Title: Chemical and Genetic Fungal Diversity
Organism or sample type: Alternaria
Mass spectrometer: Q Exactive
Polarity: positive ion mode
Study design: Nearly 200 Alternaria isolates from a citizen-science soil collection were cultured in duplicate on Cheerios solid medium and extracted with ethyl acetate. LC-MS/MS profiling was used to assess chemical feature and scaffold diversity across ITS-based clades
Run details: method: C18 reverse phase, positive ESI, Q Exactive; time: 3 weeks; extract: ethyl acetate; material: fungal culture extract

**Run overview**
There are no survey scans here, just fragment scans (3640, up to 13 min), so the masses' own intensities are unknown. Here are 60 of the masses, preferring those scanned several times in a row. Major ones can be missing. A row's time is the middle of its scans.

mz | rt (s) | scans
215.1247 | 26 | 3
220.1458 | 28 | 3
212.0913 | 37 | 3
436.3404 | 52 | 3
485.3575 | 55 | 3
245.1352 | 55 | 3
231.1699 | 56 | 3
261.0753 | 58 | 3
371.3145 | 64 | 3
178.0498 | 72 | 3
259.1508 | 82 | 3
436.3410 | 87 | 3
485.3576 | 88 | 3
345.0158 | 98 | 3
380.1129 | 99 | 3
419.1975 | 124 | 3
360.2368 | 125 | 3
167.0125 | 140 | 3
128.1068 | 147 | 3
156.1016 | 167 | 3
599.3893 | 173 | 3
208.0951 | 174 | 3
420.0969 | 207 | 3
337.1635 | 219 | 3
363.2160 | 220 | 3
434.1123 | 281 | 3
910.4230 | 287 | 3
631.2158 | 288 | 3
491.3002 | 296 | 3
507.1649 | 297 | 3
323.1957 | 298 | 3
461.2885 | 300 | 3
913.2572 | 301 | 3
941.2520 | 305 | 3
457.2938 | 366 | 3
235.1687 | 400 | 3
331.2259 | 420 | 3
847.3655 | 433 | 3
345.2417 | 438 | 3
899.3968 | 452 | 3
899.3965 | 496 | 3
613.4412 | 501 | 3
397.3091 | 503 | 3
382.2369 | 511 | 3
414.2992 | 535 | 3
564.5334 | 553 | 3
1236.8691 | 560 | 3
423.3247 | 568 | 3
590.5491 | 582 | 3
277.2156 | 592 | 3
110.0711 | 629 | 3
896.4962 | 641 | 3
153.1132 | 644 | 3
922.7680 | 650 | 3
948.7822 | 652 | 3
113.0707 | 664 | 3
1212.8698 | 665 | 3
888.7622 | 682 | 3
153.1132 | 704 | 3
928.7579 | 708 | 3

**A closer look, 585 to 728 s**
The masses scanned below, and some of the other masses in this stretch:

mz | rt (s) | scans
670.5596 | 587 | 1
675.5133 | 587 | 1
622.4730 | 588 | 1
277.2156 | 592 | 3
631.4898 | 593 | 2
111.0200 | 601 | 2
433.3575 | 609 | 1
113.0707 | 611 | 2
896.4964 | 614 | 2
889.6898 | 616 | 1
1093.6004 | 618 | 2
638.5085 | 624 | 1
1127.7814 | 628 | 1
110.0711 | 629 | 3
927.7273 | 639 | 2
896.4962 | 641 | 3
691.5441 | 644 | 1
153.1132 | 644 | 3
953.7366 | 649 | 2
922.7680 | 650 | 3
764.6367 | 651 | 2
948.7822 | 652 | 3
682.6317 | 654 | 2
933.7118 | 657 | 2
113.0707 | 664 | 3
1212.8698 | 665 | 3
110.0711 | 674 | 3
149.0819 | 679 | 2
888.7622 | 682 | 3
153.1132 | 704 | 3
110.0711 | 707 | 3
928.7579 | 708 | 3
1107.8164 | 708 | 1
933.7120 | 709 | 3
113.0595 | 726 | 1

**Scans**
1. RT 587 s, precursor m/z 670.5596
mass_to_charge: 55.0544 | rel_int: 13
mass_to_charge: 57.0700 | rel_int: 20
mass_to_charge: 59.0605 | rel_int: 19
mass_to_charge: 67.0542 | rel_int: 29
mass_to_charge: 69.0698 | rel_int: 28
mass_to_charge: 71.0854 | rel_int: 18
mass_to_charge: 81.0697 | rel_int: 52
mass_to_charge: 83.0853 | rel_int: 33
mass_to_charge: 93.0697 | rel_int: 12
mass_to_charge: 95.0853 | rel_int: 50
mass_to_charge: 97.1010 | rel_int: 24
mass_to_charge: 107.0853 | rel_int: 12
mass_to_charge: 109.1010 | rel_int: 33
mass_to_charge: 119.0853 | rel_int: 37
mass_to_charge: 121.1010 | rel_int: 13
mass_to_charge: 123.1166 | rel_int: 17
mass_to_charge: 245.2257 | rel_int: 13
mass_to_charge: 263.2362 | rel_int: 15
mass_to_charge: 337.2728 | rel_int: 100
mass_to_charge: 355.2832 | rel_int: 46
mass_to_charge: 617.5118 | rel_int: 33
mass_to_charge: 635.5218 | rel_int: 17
Likely formula C39H72O7 ([M+NH4]+, ion C39H76NO7+).
Fragment ions: 55.0544 = C4H7+; 57.0700 = C4H9+; 67.0542 = C5H7+; 69.0698 = C5H9+; 71.0854 = C5H11+; 81.0697 = C6H9+; 83.0853 = C6H11+; 93.0697 = C7H9+; 95.0853 = C7H11+; 97.1010 = C7H13+; 107.0853 = C8H11+; 109.1010 = C8H13+; 119.0853 = C9H11+; 123.1166 = C9H15+; 245.2257 = C18H29+; 263.2362 = C18H31O+; 337.2728 = C21H37O3+; 355.2832 = C21H39O4+; 617.5118 = C39H69O5+ (2 H2O + NH3 lost); 635.5218 = C39H71O6+ (H2O + NH3 lost)

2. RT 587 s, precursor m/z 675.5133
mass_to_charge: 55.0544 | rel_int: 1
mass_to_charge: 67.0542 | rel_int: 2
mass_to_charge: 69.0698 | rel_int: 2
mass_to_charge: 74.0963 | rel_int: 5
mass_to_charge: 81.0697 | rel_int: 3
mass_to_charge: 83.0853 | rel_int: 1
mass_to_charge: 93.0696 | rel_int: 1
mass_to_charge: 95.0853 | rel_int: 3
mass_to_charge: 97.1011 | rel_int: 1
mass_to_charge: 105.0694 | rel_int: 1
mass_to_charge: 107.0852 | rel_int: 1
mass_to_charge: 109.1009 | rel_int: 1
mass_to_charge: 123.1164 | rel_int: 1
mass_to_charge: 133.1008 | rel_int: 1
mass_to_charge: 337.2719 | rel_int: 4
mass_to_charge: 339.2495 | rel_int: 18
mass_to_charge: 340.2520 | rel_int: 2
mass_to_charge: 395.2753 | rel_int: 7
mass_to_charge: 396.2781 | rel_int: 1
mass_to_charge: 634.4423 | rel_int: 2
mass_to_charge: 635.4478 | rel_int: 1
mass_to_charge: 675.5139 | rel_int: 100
Appears at about the same time as scan 1, and the two masses fit one molecule, C39H72O7, as [M+NH4]+ there and [M+Na]+ here. So this ion is probably C39H72NaO7+.
Fragment ions: 55.0544 = C4H7+; 67.0542 = C5H7+; 69.0698 = C5H9+; 81.0697 = C6H9+; 83.0853 = C6H11+; 93.0696 = C7H9+; 95.0853 = C7H11+; 97.1011 = C7H13+; 105.0694 = C8H9+; 107.0852 = C8H11+; 109.1009 = C8H13+; 123.1164 = C9H15+; 133.1008 = C10H13+; 339.2495 = C18H36NaO4+; 395.2753 = C21H40NaO5+; 675.5139 = C39H72NaO7+ precursor

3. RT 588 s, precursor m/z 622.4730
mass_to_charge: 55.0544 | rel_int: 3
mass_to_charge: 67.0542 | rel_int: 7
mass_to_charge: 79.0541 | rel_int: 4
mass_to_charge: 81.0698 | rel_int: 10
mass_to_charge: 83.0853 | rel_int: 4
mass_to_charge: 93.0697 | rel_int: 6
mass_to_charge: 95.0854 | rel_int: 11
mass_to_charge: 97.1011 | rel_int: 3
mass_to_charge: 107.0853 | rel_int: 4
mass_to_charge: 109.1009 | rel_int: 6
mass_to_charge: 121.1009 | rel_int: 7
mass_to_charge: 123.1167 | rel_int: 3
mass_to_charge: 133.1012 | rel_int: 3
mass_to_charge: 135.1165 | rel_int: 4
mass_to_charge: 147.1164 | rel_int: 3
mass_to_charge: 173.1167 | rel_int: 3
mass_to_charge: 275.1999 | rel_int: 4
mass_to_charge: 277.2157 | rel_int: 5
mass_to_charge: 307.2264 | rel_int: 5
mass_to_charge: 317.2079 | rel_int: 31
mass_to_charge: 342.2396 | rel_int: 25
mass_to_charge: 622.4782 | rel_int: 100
By mass alone: 173.1167 C9H17O3+, 147.1164 C11H15+, 135.1165 C10H15+, 133.1012 C10H13+, 123.1167 C9H15+, 109.1009 C8H13+, 107.0853 C8H11+, 97.1011 C7H13+, 95.0854 C7H11+, 93.0697 C7H9+, 83.0853 C6H11+, 81.0698 C6H9+, 79.0541 C6H7+, 67.0542 C5H7+, 55.0544 C4H7+. No formula scored well. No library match.

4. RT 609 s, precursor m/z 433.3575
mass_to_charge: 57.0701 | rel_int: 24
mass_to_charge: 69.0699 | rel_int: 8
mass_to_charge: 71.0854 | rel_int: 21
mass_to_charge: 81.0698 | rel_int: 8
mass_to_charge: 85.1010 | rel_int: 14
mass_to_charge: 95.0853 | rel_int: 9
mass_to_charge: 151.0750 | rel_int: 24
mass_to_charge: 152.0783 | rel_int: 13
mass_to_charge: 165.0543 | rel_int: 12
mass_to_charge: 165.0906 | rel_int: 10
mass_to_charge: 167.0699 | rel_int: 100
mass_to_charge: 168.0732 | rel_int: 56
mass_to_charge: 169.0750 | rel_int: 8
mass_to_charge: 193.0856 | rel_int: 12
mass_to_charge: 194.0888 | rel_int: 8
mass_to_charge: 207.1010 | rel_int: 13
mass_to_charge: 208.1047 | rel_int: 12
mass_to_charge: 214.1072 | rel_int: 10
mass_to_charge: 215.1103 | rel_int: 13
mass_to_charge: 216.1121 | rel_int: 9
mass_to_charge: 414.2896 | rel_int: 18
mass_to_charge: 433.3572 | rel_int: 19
Ion formula probably C28H47O3+. What was isolated is the M+2 isotope of that ion.

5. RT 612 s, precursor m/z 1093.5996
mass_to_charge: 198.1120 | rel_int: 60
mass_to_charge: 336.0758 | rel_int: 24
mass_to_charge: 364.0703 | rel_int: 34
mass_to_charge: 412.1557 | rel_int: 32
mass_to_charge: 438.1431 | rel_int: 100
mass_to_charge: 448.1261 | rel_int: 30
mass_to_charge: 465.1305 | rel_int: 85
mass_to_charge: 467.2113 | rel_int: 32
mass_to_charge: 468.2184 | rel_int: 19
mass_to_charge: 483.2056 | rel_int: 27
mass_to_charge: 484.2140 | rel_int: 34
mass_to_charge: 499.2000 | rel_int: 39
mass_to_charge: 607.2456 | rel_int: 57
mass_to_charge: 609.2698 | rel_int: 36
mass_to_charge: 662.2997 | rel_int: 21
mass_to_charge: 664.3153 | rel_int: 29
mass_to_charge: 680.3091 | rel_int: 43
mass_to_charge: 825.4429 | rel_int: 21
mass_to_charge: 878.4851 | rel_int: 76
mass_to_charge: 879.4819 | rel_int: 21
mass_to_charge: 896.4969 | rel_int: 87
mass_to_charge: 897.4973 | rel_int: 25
No formula scored well. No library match.

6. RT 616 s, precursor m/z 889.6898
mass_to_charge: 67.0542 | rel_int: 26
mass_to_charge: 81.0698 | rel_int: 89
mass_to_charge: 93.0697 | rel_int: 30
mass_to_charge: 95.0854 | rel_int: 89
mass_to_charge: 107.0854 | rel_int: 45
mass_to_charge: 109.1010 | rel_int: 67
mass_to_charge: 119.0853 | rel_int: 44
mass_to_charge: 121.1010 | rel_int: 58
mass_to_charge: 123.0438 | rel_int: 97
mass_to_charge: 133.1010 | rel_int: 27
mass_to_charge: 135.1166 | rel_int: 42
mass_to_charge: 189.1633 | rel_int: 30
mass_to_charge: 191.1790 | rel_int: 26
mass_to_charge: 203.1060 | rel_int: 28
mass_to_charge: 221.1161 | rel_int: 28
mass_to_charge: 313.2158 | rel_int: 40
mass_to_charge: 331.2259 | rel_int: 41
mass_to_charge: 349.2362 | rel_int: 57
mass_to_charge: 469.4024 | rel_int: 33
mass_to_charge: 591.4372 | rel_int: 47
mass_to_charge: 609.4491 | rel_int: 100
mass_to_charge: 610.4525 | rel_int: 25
By mass alone: 135.1166 C10H15+, 133.1010 C10H13+, 123.0438 C7H7O2+, 119.0853 C9H11+, 109.1010 C8H13+, 107.0854 C8H11+, 95.0854 C7H11+, 93.0697 C7H9+, 81.0698 C6H9+, 67.0542 C5H7+. No formula scored well. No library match.

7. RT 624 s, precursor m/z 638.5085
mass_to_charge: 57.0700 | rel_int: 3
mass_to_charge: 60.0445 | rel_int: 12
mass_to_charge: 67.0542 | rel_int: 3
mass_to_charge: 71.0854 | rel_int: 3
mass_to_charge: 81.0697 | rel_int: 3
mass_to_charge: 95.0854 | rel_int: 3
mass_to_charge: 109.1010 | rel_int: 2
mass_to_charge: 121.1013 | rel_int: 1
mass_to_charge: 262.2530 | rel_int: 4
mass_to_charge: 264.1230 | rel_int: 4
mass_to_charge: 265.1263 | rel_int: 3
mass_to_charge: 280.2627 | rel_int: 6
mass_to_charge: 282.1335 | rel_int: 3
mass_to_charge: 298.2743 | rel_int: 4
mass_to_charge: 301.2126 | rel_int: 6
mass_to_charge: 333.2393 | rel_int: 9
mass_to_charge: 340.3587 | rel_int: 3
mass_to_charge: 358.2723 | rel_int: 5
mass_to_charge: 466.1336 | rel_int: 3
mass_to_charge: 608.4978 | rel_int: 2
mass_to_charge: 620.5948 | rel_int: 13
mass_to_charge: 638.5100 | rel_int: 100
Neutral losses: CH2O to 608.4978. By mass alone: 109.1010 C8H13+, 95.0854 C7H11+, 81.0697 C6H9+, 71.0854 C5H11+, 67.0542 C5H7+, 60.0445 C2H6NO+, 57.0700 C4H9+. No formula scored well. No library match.

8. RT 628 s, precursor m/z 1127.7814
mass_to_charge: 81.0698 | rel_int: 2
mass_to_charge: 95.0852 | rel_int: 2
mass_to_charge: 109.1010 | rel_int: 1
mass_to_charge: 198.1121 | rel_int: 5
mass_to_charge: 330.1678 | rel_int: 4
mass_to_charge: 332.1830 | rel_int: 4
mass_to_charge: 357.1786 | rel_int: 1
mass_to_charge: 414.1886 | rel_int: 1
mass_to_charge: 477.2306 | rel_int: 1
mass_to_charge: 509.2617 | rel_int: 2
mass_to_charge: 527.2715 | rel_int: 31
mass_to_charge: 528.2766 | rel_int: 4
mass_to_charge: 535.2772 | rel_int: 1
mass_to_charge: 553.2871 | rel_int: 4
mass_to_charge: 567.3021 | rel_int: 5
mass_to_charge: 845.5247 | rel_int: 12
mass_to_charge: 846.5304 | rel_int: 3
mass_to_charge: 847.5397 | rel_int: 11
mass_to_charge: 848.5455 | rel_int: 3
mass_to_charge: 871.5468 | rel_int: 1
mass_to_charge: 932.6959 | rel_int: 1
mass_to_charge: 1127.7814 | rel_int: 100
By mass alone: 95.0852 C7H11+, 81.0698 C6H9+. No formula scored well. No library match.

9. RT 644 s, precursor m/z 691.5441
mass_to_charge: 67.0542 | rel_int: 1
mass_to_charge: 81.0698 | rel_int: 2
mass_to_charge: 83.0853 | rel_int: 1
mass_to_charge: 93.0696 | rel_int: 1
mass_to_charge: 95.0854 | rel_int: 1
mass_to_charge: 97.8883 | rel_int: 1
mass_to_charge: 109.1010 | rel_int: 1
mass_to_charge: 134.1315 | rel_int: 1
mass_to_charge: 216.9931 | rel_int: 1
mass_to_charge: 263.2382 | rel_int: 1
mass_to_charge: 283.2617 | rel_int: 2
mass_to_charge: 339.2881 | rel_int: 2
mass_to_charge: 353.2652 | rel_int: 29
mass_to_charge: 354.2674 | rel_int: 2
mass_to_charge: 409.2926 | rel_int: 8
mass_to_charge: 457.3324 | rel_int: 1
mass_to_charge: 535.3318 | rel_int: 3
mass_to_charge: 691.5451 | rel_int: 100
Ion formula probably C40H76NaO7+. This ion alone may not settle the call.
Fragment ions: 81.0698 = C6H9+; 83.0853 = C6H11+; 95.0854 = C7H11+; 283.2617 = C18H35O2+; 339.2881 = C21H39O3+; 353.2652 = C19H38NaO4+; 691.5451 = C40H76NaO7+ precursor

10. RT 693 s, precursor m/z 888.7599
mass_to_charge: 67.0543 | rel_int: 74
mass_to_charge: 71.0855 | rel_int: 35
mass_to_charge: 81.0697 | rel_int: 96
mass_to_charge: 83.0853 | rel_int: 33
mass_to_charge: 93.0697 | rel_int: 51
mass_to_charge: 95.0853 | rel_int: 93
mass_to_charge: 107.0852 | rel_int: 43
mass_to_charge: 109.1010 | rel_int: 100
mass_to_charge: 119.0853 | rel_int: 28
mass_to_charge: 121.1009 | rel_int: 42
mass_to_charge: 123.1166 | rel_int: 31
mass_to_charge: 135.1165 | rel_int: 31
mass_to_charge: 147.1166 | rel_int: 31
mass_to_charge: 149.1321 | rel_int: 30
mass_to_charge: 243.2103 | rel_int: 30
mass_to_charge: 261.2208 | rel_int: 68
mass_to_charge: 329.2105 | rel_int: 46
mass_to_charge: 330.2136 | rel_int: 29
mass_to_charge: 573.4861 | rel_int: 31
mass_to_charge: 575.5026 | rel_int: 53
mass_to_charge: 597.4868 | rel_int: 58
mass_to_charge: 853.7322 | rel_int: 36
Ion formula probably C55H102NO7+.
Fragment ions: 67.0543 = C5H7+; 71.0855 = C5H11+; 81.0697 = C6H9+; 83.0853 = C6H11+; 93.0697 = C7H9+; 95.0853 = C7H11+; 107.0852 = C8H11+; 109.1010 = C8H13+; 119.0853 = C9H11+; 123.1166 = C9H15+; 135.1165 = C10H15+; 147.1166 = C11H15+; 149.1321 = C11H17+; 243.2103 = C18H27+; 261.2208 = C18H29O+; 329.2105 = C21H29O3+; 573.4861 = C37H65O4+; 575.5026 = C37H67O4+

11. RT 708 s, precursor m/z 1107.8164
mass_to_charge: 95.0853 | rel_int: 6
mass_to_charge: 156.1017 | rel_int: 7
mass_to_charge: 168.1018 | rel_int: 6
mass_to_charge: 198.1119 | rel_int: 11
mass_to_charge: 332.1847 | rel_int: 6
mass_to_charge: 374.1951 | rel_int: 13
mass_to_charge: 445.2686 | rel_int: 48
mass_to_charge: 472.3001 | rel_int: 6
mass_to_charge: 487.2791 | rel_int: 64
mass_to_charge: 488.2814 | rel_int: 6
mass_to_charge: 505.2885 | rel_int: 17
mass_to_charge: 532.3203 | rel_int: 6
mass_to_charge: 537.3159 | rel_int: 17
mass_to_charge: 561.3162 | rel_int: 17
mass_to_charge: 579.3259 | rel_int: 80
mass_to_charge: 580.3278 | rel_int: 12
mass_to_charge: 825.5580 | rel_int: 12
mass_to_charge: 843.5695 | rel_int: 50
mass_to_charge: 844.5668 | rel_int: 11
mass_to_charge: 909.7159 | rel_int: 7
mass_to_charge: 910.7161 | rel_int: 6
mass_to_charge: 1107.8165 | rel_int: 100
By mass alone: 168.1018 C9H14NO2+, 156.1017 C8H14NO2+, 95.0853 C7H11+. No formula scored well. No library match.

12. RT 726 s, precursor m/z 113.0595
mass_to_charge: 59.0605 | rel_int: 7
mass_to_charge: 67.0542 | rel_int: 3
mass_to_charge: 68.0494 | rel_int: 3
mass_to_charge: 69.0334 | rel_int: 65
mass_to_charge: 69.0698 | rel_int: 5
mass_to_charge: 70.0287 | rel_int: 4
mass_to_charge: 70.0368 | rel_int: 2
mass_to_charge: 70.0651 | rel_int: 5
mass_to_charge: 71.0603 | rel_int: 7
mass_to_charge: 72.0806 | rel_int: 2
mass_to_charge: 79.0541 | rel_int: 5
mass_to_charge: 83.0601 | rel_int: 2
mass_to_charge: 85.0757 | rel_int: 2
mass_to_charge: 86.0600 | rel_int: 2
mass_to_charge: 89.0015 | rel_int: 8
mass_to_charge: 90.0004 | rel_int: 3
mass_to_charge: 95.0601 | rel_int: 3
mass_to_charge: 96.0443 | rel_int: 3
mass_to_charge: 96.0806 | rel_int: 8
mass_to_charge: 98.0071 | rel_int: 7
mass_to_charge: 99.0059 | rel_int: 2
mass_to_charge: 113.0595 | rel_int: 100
Ion formula C6H9O2+; adduct and structure open. This scan alone may not settle the call.
Fragment ions: 69.0334 = C4H5O+ (C2H4O lost); 69.0698 = C5H9+ (CO2 lost); 113.0595 = C6H9O2+ precursor
Chance of each structure for C6H10O3 [M+H-H2O]+: 0.19 (Hydroxyethyl)methacrylate, C=C(C)C(=O)OCCO; 0.81 none of these

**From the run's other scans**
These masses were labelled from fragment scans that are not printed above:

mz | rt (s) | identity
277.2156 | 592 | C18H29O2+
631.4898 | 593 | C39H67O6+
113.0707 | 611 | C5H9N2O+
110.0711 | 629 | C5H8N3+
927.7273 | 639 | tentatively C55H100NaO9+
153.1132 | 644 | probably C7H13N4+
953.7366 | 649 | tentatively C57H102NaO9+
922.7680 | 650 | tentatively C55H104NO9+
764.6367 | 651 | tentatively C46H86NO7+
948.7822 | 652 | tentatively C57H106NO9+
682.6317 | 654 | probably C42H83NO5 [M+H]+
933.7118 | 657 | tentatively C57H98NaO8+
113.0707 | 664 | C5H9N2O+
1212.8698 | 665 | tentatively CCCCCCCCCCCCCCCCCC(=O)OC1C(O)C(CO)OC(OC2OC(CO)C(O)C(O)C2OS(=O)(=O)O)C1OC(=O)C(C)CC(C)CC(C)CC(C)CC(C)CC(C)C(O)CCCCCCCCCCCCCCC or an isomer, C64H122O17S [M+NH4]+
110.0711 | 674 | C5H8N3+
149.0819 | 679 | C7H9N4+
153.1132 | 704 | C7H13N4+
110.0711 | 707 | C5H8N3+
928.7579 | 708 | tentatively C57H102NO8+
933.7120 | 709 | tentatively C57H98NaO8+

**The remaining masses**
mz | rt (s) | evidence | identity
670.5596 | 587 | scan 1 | probably C39H72O7 [M+NH4]+
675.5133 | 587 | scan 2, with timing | probably [M+Na]+ of the molecule that gives 670.5596 (C39H72O7)
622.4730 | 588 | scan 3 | not assigned
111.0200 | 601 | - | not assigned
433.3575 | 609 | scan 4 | perhaps an isotope peak of C28H47O3+
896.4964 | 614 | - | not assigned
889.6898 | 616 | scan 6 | not assigned
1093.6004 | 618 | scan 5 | not assigned
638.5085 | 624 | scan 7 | not assigned
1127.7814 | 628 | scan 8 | not assigned
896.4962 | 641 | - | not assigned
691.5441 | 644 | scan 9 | tentatively C40H76NaO7+
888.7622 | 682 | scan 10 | tentatively C55H102NO7+
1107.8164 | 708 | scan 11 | not assigned
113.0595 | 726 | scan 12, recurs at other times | probably C6H9O2+ (perhaps background, or a peak's tail)

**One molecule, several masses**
- At 587 s, 2 masses probably come from one molecule, C39H72O7: 670.5596 [M+NH4]+ and 675.5133 [M+Na]+.